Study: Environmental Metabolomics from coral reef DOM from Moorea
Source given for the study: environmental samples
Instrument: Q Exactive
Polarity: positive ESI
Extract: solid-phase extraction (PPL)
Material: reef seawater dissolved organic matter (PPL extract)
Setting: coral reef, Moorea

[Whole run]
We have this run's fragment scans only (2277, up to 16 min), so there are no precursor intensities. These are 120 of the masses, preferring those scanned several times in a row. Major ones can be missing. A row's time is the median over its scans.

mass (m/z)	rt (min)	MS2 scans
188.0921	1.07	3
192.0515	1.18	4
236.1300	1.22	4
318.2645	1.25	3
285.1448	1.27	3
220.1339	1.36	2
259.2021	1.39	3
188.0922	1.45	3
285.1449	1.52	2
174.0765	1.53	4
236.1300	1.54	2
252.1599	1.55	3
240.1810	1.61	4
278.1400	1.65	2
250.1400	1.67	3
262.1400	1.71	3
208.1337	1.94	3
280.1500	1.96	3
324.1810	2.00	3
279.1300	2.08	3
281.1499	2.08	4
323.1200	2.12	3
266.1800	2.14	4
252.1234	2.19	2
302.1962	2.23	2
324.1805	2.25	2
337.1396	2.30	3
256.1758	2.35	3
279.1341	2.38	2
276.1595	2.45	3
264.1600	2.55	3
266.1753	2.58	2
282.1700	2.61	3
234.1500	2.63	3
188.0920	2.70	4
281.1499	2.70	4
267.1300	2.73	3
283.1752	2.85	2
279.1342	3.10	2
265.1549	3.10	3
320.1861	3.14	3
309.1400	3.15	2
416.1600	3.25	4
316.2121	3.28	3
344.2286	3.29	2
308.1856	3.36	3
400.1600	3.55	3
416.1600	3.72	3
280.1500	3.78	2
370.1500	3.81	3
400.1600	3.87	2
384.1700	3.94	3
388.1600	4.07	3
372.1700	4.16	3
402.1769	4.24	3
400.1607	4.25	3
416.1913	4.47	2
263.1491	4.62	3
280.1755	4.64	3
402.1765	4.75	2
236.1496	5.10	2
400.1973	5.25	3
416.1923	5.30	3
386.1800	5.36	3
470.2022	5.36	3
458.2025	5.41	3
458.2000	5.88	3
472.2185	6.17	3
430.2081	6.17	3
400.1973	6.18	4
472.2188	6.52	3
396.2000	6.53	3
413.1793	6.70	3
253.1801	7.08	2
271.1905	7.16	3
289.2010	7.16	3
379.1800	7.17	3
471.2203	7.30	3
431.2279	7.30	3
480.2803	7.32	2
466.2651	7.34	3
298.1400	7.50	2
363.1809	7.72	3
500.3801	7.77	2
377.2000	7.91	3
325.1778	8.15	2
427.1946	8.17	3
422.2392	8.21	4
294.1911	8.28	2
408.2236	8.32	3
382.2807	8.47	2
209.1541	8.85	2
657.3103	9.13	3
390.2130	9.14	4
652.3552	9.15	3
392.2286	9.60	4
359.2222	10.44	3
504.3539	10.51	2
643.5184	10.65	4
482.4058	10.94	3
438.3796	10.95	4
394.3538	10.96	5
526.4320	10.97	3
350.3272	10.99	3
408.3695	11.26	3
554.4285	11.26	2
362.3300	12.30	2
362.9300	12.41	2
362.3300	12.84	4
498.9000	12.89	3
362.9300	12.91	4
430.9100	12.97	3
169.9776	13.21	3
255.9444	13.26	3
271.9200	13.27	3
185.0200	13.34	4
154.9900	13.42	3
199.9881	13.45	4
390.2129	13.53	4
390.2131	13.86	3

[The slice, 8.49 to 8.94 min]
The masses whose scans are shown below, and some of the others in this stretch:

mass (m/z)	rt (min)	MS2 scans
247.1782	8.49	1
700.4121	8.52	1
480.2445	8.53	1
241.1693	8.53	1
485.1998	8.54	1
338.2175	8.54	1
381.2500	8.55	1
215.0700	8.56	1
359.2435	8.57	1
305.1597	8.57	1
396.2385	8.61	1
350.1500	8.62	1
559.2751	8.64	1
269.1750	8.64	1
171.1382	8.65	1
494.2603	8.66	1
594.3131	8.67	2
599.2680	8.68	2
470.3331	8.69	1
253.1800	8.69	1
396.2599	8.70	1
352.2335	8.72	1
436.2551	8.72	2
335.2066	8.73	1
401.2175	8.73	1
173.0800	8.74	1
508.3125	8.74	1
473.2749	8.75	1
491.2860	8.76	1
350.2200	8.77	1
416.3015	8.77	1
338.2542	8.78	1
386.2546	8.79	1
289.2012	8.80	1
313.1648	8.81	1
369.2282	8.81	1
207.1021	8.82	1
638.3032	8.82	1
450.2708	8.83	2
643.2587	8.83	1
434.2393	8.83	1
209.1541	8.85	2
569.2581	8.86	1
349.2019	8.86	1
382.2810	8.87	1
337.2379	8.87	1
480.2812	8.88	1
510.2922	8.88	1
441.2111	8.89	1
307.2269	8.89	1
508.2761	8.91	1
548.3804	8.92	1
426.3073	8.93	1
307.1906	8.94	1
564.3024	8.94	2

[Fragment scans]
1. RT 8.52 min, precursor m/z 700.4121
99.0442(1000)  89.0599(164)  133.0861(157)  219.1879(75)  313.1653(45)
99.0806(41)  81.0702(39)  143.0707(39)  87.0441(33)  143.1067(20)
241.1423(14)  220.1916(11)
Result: Likely formula C32H58O15 ([M+NH4]+, ion C32H62NO15+).
Peaks: 89.0599 C4H9O2+; 99.0442 C5H7O2+; 99.0806 C6H11O+; 133.0861 C6H13O3+; 313.1653 C16H25O6+

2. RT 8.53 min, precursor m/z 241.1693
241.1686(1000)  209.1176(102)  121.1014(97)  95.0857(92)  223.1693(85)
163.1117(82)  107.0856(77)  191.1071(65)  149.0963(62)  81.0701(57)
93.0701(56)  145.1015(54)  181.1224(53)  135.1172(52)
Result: Fragments with one fitting formula: 145.1015 C11H13+, 135.1172 C10H15+, 121.1014 C9H13+, 107.0856 C8H11+, 95.0857 C7H11+, 93.0701 C7H9+, 81.0701 C6H9+.

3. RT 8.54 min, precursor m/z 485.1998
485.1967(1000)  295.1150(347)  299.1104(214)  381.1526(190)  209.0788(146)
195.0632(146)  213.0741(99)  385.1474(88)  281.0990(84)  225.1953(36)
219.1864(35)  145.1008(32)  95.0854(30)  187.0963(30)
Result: Formula candidates: C21H34NaO11+, score 0.44. Fragments with one fitting formula: 145.1008 C11H13+, 95.0854 C7H11+.

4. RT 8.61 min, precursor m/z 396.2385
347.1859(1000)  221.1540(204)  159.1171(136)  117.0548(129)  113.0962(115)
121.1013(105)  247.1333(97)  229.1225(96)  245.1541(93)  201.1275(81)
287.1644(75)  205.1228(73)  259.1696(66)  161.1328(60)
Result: Likely formula C21H30O6 ([M+NH4]+, ion C21H34NO6+).
Peaks: 113.0962 C7H13O+; 117.0548 C5H9O3+; 121.1013 C9H13+; 159.1171 C12H15+; 161.1328 C12H17+; 201.1275 C14H17O+ loss of C7H17NO5; 205.1228 C13H17O2+ loss of C8H17NO4; 221.1540 C14H21O2+ loss of C7H13NO4; 245.1541 C16H21O2+ loss of C5H13NO4; 247.1333 C15H19O3+ loss of C6H15NO3; 259.1696 C17H23O2+ loss of C4H11NO4; 287.1644 C18H23O3+; 347.1859 C20H27O5+

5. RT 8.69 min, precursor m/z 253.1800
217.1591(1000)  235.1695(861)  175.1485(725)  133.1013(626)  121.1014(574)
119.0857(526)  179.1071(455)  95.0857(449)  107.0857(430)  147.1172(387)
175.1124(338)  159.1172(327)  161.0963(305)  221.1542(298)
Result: Likely formula C15H24O3 ([M+H]+, ion C15H25O3+).
Peaks: 95.0857 C7H11+ loss of C8H14O3; 107.0857 C8H11+ loss of C7H14O3; 119.0857 C9H11+ loss of C6H14O3; 121.1014 C9H13+ loss of C6H12O3; 133.1013 C10H13+ loss of C5H12O3; 147.1172 C11H15+ loss of C4H10O3; 159.1172 C12H15+; 175.1124 C12H15O+; 175.1485 C13H19+ loss of C2H6O3; 179.1071 C11H15O2+ loss of C4H10O; 217.1591 C15H21O+ loss of 2 H2O; 221.1542 C14H21O2+ loss of CH4O; 235.1695 C15H23O2+ loss of H2O

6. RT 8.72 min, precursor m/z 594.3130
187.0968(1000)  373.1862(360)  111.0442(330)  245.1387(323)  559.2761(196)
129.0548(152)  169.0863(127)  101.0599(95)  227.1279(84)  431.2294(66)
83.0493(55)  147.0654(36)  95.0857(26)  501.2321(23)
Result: Likely formula C27H44O13 ([M+NH4]+, ion C27H48NO13+). Class: Carboxylic acids and derivatives.
Peaks: 83.0493 C5H7O+; 101.0599 C5H9O2+; 111.0442 C6H7O2+; 129.0548 C6H9O3+; 169.0863 C9H13O3+; 187.0968 C9H15O4+; 227.1279 C12H19O4+; 245.1387 C12H21O5+; 373.1862 C18H29O8+; 431.2294 C21H35O9+ loss of C6H13NO4; 559.2761 C27H43O12+ loss of H2O + NH3

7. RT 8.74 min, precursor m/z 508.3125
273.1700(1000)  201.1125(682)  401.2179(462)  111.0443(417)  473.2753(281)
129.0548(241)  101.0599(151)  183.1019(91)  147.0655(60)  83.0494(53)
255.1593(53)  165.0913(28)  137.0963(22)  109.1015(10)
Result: Likely formula C24H42O10 ([M+NH4]+, ion C24H46NO10+).
Chance of each structure for C24H42O10 [M+NH4]+: O=C(CCCCC(=O)OCCCCOC(=O)CCCCC(=O)OCCCCO)OCCCCO, p=0.40; none of these, p=0.60
Peaks: 83.0494 C5H7O+; 101.0599 C5H9O2+; 111.0443 C6H7O2+; 129.0548 C6H9O3+; 147.0655 C6H11O4+; 183.1019 C10H15O3+; 201.1125 C10H17O4+; 255.1593 C14H23O4+; 273.1700 C14H25O5+; 473.2753 C24H41O9+ loss of H2O + NH3

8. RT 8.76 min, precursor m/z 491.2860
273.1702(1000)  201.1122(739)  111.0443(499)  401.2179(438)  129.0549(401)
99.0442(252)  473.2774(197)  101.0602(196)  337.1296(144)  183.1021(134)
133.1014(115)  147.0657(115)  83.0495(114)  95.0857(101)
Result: Comes out with scan 7, and together they fit one molecule, C24H42O10, as [M+NH4]+ there and [M+H]+ here. That would make the ion C24H43O10+.
Peaks: 83.0495 C5H7O+; 95.0857 C7H11+; 99.0442 C5H7O2+; 101.0602 C5H9O2+; 111.0443 C6H7O2+; 129.0549 C6H9O3+; 133.1014 C10H13+; 147.0657 C6H11O4+; 183.1021 C10H15O3+; 201.1122 C10H17O4+; 273.1702 C14H25O5+; 401.2179 C20H33O8+ loss of C4H10O2

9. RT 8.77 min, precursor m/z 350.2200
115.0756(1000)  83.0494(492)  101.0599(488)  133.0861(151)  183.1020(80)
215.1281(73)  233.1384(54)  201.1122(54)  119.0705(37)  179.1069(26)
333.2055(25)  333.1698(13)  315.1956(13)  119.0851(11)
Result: Likely formula C16H28O7 ([M+NH4]+, ion C16H32NO7+).
Peaks: 83.0494 C5H7O+; 101.0599 C5H9O2+; 115.0756 C6H11O2+; 133.0861 C6H13O3+; 183.1020 C10H15O3+; 201.1122 C10H17O4+ loss of C6H15NO3; 215.1281 C11H19O4+ loss of C5H13NO3; 233.1384 C11H21O5+ loss of C5H11NO2

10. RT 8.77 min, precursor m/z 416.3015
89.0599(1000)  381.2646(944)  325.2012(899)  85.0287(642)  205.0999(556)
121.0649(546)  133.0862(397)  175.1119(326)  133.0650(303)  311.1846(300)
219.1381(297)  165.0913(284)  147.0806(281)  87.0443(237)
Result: Likely formula C22H38O6 ([M+NH4]+, ion C22H42NO6+).
Peaks: 85.0287 C4H5O2+; 87.0443 C4H7O2+; 121.0649 C8H9O+; 133.0650 C9H9O+; 147.0806 C10H11O+; 165.0913 C10H13O2+; 175.1119 C12H15O+; 219.1381 C14H19O2+; 381.2646 C22H37O5+ loss of H2O + NH3

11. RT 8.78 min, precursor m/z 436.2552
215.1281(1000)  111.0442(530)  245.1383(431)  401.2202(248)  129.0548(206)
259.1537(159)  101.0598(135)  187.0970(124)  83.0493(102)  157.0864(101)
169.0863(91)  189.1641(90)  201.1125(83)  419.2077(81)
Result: Likely formula C20H34O9 ([M+NH4]+, ion C20H38NO9+).
Peaks: 83.0493 C5H7O+; 101.0598 C5H9O2+; 111.0442 C6H7O2+; 129.0548 C6H9O3+; 157.0864 C8H13O3+; 169.0863 C9H13O3+; 187.0970 C9H15O4+; 189.1641 C14H21+; 201.1125 C10H17O4+; 215.1281 C11H19O4+; 245.1383 C12H21O5+ loss of C8H17NO4; 259.1537 C13H23O5+ loss of C7H15NO4

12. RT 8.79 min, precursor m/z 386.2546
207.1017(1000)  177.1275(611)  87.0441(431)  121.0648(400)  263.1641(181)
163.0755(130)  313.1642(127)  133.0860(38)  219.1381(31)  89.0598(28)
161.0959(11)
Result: Likely Cc1cc(CCC(=O)OCCOCCOCCO)cc(C(C)(C)C)c1O (C20H32O6, [M+NH4]+). Class: Benzene and substituted derivatives.
Chance of each structure for C20H32O6 [M+NH4]+: Cc1cc(CCC(=O)OCCOCCOCCO)cc(C(C)(C)C)c1O, p=0.80; none of these, p=0.20
Peaks: 87.0441 C4H7O2+; 121.0648 C8H9O+; 163.0755 C10H11O2+; 177.1275 C12H17O+ from *Cc1cc(C)c(O)c(C(C)(C)C)c1; 207.1017 C12H15O3+; 313.1642 C16H25O6+ from *c1cc(CCC(=O)OCCOCCOCCO)cc(C)c1O

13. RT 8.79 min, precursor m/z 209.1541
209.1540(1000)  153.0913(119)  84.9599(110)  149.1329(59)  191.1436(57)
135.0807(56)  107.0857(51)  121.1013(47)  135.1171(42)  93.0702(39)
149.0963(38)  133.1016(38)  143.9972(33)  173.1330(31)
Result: Composition C13H21O2+; not identified further.
Chance of each structure for C13H20O2 [M+H]+: CC(=O)C=CC12OC1(C)CCCC2(C)C, p=0.07; hydroxy-beta-ionone, CC(=O)C=CC1=C(C)CC(O)CC1(C)C, p=0.03; none of these, p=0.90
Peaks: 93.0702 C7H9+ loss of C6H12O2; 107.0857 C8H11+ loss of C5H10O2; 121.1013 C9H13+ loss of C4H8O2; 133.1016 C10H13+ loss of C3H8O2; 135.0807 C9H11O+ loss of C4H10O; 135.1171 C10H15+ loss of C3H6O2; 149.0963 C10H13O+ loss of C3H8O; 149.1329 C11H17+ loss of C2H4O2; 153.0913 C9H13O2+ loss of C4H8; 173.1330 C13H17+ loss of 2 H2O; 191.1436 C13H19O+ loss of H2O; 209.1540 C13H21O2+ (precursor)

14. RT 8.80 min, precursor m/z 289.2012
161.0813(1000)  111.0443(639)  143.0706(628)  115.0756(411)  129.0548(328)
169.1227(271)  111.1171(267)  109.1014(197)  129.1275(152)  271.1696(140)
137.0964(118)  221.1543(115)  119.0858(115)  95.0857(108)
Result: Likely formula C15H28O5 ([M+H]+, ion C15H29O5+).
Peaks: 95.0857 C7H11+ loss of C8H18O5; 109.1014 C8H13+ loss of C7H16O5; 111.0443 C6H7O2+; 111.1171 C8H15+ loss of C7H14O5; 115.0756 C6H11O2+ loss of C9H18O3; 119.0858 C9H11+; 129.0548 C6H9O3+ loss of C9H20O2; 129.1275 C8H17O+ loss of C7H12O4; 137.0964 C9H13O+; 143.0706 C7H11O3+ loss of C8H18O2; 161.0813 C7H13O4+ loss of C8H16O; 169.1227 C10H17O2+ loss of C5H12O3; 221.1543 C14H21O2+

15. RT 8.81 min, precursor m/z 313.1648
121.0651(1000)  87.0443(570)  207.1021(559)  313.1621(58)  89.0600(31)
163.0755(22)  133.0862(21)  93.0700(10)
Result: Likely formula C16H24O6 ([M+H]+, ion C16H25O6+).
Chance of each structure for C16H24O6 [M+H]+: COc1ccc(CCC(=O)OCCOCCOCCO)cc1 (in silico), p=0.16; none of these, p=0.84
Peaks: 87.0443 C4H7O2+; 121.0651 C8H9O+ loss of C8H16O5; 207.1021 C12H15O3+ loss of C4H10O3; 313.1621 C16H25O6+ (precursor)

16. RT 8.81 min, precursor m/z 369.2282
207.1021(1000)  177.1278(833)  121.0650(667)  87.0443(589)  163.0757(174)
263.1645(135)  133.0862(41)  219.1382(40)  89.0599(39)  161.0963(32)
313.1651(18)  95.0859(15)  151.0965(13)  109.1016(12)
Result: Appears at about the same time as scan 12, and together they fit one molecule, C20H32O6, as [M+NH4]+ there and [M+H]+ here. That would make the ion C20H33O6+.
Peaks: 87.0443 C4H7O2+; 121.0650 C8H9O+; 133.0862 C6H13O3+; 163.0757 C10H11O2+; 177.1278 C12H17O+ loss of C8H16O5; 207.1021 C12H15O3+ loss of C8H18O3; 263.1645 C16H23O3+ loss of C4H10O3

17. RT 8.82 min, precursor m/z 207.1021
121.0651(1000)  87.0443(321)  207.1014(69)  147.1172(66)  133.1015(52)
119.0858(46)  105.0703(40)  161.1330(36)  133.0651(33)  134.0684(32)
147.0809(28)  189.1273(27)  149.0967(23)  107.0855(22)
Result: Composition C12H15O3+; not identified further.
Peaks: 87.0443 C4H7O2+ loss of C8H8O; 105.0703 C8H9+ loss of C4H6O3; 119.0858 C9H11+ loss of C3H4O3; 121.0651 C8H9O+ loss of C4H6O2; 133.1015 C10H13+ loss of C2H2O3; 207.1014 C12H15O3+ (precursor)

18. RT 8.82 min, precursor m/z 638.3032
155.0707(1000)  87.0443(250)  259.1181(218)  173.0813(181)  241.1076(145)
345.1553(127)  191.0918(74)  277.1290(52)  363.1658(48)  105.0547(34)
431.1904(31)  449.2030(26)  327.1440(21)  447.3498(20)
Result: Likely CC(O)CC(=O)OC(C)CC(=O)OC(C)CC(=O)OC(C)CC(=O)OC(C)CC(=O)OC(C)CC(=O)OC(C)CC(=O)O (C28H44O15, [M+NH4]+). Class: Carboxylic acids and derivatives.
Chance of each structure for C28H44O15 [M+NH4]+: CC(O)CC(=O)OC(C)CC(=O)OC(C)CC(=O)OC(C)CC(=O)OC(C)CC(=O)OC(C)CC(=O)OC(C)CC(=O)O, p=0.75; none of these, p=0.25
Peaks: 87.0443 C4H7O2+; 155.0707 C8H11O3+; 173.0813 C8H13O4+; 191.0918 C8H15O5+; 241.1076 C12H17O5+; 259.1181 C12H19O6+; 277.1290 C12H21O7+; 345.1553 C16H25O8+; 363.1658 C16H27O9+

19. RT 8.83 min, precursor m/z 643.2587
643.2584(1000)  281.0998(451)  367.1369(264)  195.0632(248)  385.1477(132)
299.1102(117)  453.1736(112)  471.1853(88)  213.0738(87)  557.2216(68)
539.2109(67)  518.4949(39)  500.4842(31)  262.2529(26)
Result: Elutes with scan 18, and together they fit one molecule, C28H44O15, as [M+NH4]+ there and [M+Na]+ here. Likely CC(O)CC(=O)OC(C)CC(=O)OC(C)CC(=O)OC(C)CC(=O)OC(C)CC(=O)OC(C)CC(=O)OC(C)CC(=O)O (C28H44O15, [M+Na]+).
Chance of each structure for C28H44O15 [M+Na]+: CC(O)CC(=O)OC(C)CC(=O)OC(C)CC(=O)OC(C)CC(=O)OC(C)CC(=O)OC(C)CC(=O)OC(C)CC(=O)O, p=0.79; none of these, p=0.21
Peaks: 195.0632 C8H12NaO4+; 213.0738 C8H14NaO5+; 281.0998 C12H18NaO6+; 299.1102 C12H20NaO7+; 367.1369 C16H24NaO8+; 385.1477 C16H26NaO9+; 453.1736 C20H30NaO10+ loss of C8H14O5; 539.2109 C24H36NaO12+ loss of C4H8O3; 557.2216 C24H38NaO13+ loss of C4H6O2; 643.2584 C28H44NaO15+ (precursor)

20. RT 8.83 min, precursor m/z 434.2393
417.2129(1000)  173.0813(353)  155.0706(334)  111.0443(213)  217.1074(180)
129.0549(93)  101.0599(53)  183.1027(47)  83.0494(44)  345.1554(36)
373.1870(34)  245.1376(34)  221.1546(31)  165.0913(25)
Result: Likely formula C20H32O9 ([M+NH4]+, ion C20H36NO9+).
Chance of each structure for C20H32O9 [M+NH4]+: O=C1CCCCC(=O)OCCOCCOC(=O)CCCCC(=O)OCCCCO1 (in silico), p=0.15; none of these, p=0.85
Peaks: 83.0494 C5H7O+; 101.0599 C5H9O2+; 111.0443 C6H7O2+; 129.0549 C6H9O3+; 155.0706 C8H11O3+; 173.0813 C8H13O4+; 183.1027 C10H15O3+; 217.1074 C10H17O5+; 417.2129 C20H33O9+ loss of NH3

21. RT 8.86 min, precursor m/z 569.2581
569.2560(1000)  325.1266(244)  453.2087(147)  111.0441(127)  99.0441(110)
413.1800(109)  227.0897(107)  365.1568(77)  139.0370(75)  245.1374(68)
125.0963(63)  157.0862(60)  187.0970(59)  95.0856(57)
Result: Likely formula C26H42O12 ([M+Na]+, ion C26H42NaO12+). Another ion of the same compound would help confirm this.
Peaks: 95.0856 C7H11+; 99.0441 C5H7O2+; 111.0441 C6H7O2+; 125.0963 C8H13O+; 139.0370 C5H8NaO3+; 157.0862 C8H13O3+; 187.0970 C9H15O4+; 227.0897 C9H16NaO5+; 245.1374 C10H22NaO5+; 325.1266 C14H22NaO7+; 365.1568 C17H26NaO7+; 453.2087 C21H34NaO9+ loss of C5H8O3; 569.2560 C26H42NaO12+ (precursor)

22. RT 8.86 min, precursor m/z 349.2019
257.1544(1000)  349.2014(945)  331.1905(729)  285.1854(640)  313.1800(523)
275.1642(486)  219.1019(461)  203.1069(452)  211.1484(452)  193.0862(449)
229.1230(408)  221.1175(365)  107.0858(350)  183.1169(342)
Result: Composition C20H29O5+; not identified further.
Peaks: 107.0858 C8H11+; 183.1169 C14H15+ loss of C6H14O5; 193.0862 C11H13O3+ loss of C9H16O2; 203.1069 C13H15O2+ loss of C7H14O3; 211.1484 C16H19+ loss of C4H10O5; 219.1019 C13H15O3+ loss of C7H14O2; 221.1175 C13H17O3+ loss of C7H12O2; 229.1230 C15H17O2+ loss of C5H12O3; 257.1544 C17H21O2+ loss of C3H8O3; 275.1642 C17H23O3+ loss of C3H6O2; 285.1854 C19H25O2+ loss of CH2O2 + H2O; 313.1800 C20H25O3+ loss of 2 H2O; 331.1905 C20H27O4+ loss of H2O; 349.2014 C20H29O5+ (precursor)

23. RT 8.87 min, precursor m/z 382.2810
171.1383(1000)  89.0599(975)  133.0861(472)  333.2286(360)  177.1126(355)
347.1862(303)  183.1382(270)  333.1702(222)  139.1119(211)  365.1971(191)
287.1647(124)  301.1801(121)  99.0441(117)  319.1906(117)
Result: Likely formula C18H36O7 ([M+NH4]+, ion C18H40NO7+).
Peaks: 89.0599 C4H9O2+; 99.0441 C5H7O2+; 133.0861 C6H13O3+; 139.1119 C9H15O+; 171.1383 C10H19O2+; 177.1126 C8H17O4+; 183.1382 C11H19O2+; 333.2286 C17H33O6+

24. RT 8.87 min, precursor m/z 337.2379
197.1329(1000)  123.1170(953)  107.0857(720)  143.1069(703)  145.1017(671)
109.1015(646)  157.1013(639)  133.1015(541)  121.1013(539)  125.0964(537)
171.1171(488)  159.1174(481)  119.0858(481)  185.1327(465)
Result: Composition C20H33O4+; not identified further.
Peaks: 107.0857 C8H11+; 109.1015 C8H13+; 119.0858 C9H11+; 121.1013 C9H13+; 123.1170 C9H15+; 125.0964 C8H13O+; 133.1015 C10H13+; 143.1069 C8H15O2+ loss of C12H18O2; 145.1017 C11H13+ loss of C9H20O4; 157.1013 C12H13+; 159.1174 C12H15+ loss of C8H18O4; 171.1171 C13H15+; 185.1327 C14H17+

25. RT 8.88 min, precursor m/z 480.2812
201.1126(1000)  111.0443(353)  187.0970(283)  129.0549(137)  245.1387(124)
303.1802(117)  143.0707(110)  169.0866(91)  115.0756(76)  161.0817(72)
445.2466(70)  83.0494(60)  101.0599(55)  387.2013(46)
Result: Likely formula C22H38O10 ([M+NH4]+, ion C22H42NO10+).
Peaks: 83.0494 C5H7O+; 101.0599 C5H9O2+; 111.0443 C6H7O2+; 115.0756 C6H11O2+; 129.0549 C6H9O3+; 143.0707 C7H11O3+; 161.0817 C7H13O4+; 169.0866 C9H13O3+; 187.0970 C9H15O4+; 201.1126 C10H17O4+; 245.1387 C12H21O5+; 303.1802 C15H27O6+ loss of C7H15NO4; 387.2013 C19H31O8+

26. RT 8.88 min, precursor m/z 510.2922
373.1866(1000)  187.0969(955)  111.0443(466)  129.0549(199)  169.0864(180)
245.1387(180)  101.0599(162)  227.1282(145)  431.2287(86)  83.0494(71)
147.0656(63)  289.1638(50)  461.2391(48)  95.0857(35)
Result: Likely formula C23H40O11 ([M+NH4]+, ion C23H44NO11+). Class: Carboxylic acids and derivatives.
Peaks: 83.0494 C5H7O+; 101.0599 C5H9O2+; 111.0443 C6H7O2+; 129.0549 C6H9O3+; 147.0656 C6H11O4+; 169.0864 C9H13O3+; 187.0969 C9H15O4+; 227.1282 C12H19O4+; 245.1387 C12H21O5+; 431.2287 C21H35O9+; 461.2391 C22H37O10+

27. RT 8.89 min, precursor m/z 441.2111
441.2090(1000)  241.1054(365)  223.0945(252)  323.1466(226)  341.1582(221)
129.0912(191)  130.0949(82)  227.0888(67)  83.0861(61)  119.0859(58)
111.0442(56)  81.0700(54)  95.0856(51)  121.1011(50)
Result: Likely formula C20H34O9 ([M+Na]+, ion C20H34NaO9+). Another ion of the same compound would help confirm this.
Peaks: 81.0700 C6H9+; 83.0861 C6H11+; 95.0856 C7H11+; 111.0442 C6H7O2+; 119.0859 C9H11+; 121.1011 C9H13+; 129.0912 C7H13O2+; 223.0945 C10H16NaO4+; 227.0888 C9H16NaO5+; 241.1054 C10H18NaO5+; 323.1466 C15H24NaO6+ loss of C5H10O3; 341.1582 C15H26NaO7+ loss of C5H8O2; 441.2090 C20H34NaO9+ (precursor)

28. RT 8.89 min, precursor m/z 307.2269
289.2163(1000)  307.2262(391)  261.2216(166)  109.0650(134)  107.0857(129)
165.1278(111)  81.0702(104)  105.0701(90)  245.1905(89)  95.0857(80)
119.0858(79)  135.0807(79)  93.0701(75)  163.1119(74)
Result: Composition C19H31O3+; not identified further.
Peaks: 81.0702 C6H9+; 93.0701 C7H9+; 95.0857 C7H11+; 105.0701 C8H9+; 107.0857 C8H11+; 109.0650 C7H9O+ loss of C12H22O2; 119.0858 C9H11+ loss of C10H20O3; 135.0807 C9H11O+ loss of C10H20O2; 163.1119 C11H15O+ loss of C8H16O2; 165.1278 C11H17O+ loss of C8H14O2; 245.1905 C17H25O+ loss of C2H6O2; 261.2216 C18H29O+ loss of CH2O2; 289.2163 C19H29O2+ loss of H2O; 307.2262 C19H31O3+ (precursor)

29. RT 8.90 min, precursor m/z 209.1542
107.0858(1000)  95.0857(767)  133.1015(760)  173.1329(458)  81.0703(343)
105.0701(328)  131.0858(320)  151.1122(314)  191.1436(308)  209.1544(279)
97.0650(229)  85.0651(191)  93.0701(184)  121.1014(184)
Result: Composition C13H21O2+; not identified further.
Peaks: 81.0703 C6H9+ loss of C7H12O2; 85.0651 C5H9O+ loss of C8H12O; 93.0701 C7H9+ loss of C6H12O2; 95.0857 C7H11+ loss of C6H10O2; 97.0650 C6H9O+ loss of C7H12O; 105.0701 C8H9+ loss of C5H12O2; 107.0858 C8H11+ loss of C5H10O2; 121.1014 C9H13+ loss of C4H8O2; 131.0858 C10H11+; 133.1015 C10H13+ loss of C3H8O2; 151.1122 C10H15O+ loss of C3H6O; 173.1329 C13H17+ loss of 2 H2O; 191.1436 C13H19O+ loss of H2O; 209.1544 C13H21O2+ (precursor)

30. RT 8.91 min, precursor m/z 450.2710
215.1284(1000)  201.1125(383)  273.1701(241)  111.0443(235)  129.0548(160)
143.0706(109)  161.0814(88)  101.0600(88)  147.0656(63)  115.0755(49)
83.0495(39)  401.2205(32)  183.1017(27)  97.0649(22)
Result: Likely formula C21H36O9 ([M+NH4]+, ion C21H40NO9+).
Peaks: 101.0600 C5H9O2+; 111.0443 C6H7O2+; 115.0755 C6H11O2+; 129.0548 C6H9O3+; 143.0706 C7H11O3+; 147.0656 C6H11O4+; 161.0814 C7H13O4+; 201.1125 C10H17O4+; 215.1284 C11H19O4+; 273.1701 C14H25O5+ loss of C7H15NO4

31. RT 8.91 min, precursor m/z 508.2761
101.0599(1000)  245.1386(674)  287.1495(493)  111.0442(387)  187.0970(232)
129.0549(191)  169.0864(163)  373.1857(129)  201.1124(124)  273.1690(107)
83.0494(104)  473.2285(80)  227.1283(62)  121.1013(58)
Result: Likely formula C23H38O11 ([M+NH4]+, ion C23H42NO11+).
Peaks: 83.0494 C5H7O+; 101.0599 C5H9O2+; 111.0442 C6H7O2+; 121.1013 C9H13+; 129.0549 C6H9O3+; 169.0864 C9H13O3+; 187.0970 C9H15O4+; 201.1124 C10H17O4+; 227.1283 C12H19O4+; 245.1386 C12H21O5+; 287.1495 C14H23O6+; 373.1857 C18H29O8+ loss of C5H13NO3

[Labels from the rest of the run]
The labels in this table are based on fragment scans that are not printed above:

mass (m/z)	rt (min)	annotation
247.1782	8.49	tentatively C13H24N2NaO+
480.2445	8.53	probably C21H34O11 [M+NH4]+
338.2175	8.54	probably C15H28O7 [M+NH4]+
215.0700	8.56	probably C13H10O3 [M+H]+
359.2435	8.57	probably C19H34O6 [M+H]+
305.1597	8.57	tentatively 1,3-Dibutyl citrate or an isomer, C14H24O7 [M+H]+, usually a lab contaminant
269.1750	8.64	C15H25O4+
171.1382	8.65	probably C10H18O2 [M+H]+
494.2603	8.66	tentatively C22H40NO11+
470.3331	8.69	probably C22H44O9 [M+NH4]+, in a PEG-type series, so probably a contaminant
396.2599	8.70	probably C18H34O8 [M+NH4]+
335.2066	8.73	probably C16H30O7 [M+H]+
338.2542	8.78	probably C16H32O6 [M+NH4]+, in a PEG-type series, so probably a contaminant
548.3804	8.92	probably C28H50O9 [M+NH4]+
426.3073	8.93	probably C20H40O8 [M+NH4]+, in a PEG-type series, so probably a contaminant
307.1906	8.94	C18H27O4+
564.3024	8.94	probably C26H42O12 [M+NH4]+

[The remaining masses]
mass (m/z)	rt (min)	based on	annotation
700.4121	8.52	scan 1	probably C32H58O15 [M+NH4]+
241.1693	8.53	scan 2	unknown
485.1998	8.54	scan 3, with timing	probably [M+Na]+ of the molecule that gives 480.2445 (C21H34O11)
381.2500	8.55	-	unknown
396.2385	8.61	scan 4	probably C21H30O6 [M+NH4]+
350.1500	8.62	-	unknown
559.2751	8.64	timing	probably [M+H-H2O]+ of the molecule that gives 594.3131 (C27H44O13)
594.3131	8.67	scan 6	probably C27H44O13 [M+NH4]+
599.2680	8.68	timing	probably [M+Na]+ of the molecule that gives 594.3131 (C27H44O13)
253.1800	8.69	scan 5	probably C15H24O3 [M+H]+
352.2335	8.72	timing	probably [M+NH4]+ of the molecule that gives 335.2066 (C16H30O7)
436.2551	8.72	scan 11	probably C20H34O9 [M+NH4]+
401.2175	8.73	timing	probably [M+H-H2O]+ of the molecule that gives 436.2551 (C20H34O9)
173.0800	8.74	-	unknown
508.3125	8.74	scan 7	probably C24H42O10 [M+NH4]+
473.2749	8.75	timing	probably [M+H-H2O]+ of the molecule that gives 508.3125 (C24H42O10)
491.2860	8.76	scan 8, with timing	probably [M+H]+ of the molecule that gives 508.3125 (C24H42O10)
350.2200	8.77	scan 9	probably C16H28O7 [M+NH4]+
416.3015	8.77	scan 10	probably C22H38O6 [M+NH4]+
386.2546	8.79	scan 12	likely Cc1cc(CCC(=O)OCCOCCOCCO)cc(C(C)(C)C)c1O, C20H32O6 [M+NH4]+, usually a lab contaminant
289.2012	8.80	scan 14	probably C15H28O5 [M+H]+
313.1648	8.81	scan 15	probably C16H24O6 [M+H]+
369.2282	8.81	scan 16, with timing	probably [M+H]+ of the molecule that gives 386.2546 (likely Cc1cc(CCC(=O)OCCOCCOCCO)cc(C(C)(C)C)c1O), usually a lab contaminant
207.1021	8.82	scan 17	C12H15O3+
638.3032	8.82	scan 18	likely CC(O)CC(=O)OC(C)CC(=O)OC(C)CC(=O)OC(C)CC(=O)OC(C)CC(=O)OC(C)CC(=O)OC(C)CC(=O)O, C28H44O15 [M+NH4]+, usually a lab contaminant
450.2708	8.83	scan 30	probably C21H36O9 [M+NH4]+
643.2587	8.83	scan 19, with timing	probably [M+Na]+ of the molecule that gives 638.3032 (C28H44O15), usually a lab contaminant
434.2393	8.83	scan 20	probably C20H32O9 [M+NH4]+
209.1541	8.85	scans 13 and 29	C13H21O2+
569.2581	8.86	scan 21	probably C26H42O12 [M+Na]+
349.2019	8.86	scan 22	C20H29O5+
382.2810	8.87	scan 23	probably C18H36O7 [M+NH4]+, in a PEG-type series, so probably a contaminant
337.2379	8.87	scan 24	C20H33O4+
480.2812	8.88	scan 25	probably C22H38O10 [M+NH4]+
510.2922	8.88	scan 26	probably C23H40O11 [M+NH4]+
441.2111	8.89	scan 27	probably C20H34O9 [M+Na]+
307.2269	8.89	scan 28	C19H31O3+
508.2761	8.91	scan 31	probably C23H38O11 [M+NH4]+

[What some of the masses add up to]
- At 8.53 min, 2 masses probably come from one molecule, C21H34O11: 480.2445 [M+NH4]+ and 485.1998 [M+Na]+.
- At 8.67 min, 3 masses probably come from one molecule, C27H44O13: 594.3131 [M+NH4]+, 599.2680 [M+Na]+ and 559.2751 [M+H-H2O]+.
- At 8.72 min, 2 masses probably come from one molecule, C20H34O9: 436.2551 [M+NH4]+ and 401.2175 [M+H-H2O]+.
- At 8.73 min, 2 masses probably come from one molecule, C16H30O7: 335.2066 [M+H]+ and 352.2335 [M+NH4]+.
- At 8.74 min, 3 masses probably come from one molecule, C24H42O10: 508.3125 [M+NH4]+, 491.2860 [M+H]+ and 473.2749 [M+H-H2O]+.
- At 8.79 min, 2 masses probably come from one molecule, likely Cc1cc(CCC(=O)OCCOCCOCCO)cc(C(C)(C)C)c1O (C20H32O6), usually a lab contaminant: 386.2546 [M+NH4]+ and 369.2282 [M+H]+.
- At 8.82 min, 2 masses probably come from one molecule, likely CC(O)CC(=O)OC(C)CC(=O)OC(C)CC(=O)OC(C)CC(=O)OC(C)CC(=O)OC(C)CC(=O)OC(C)CC(=O)O (C28H44O15), usually a lab contaminant: 638.3032 [M+NH4]+ and 643.2587 [M+Na]+.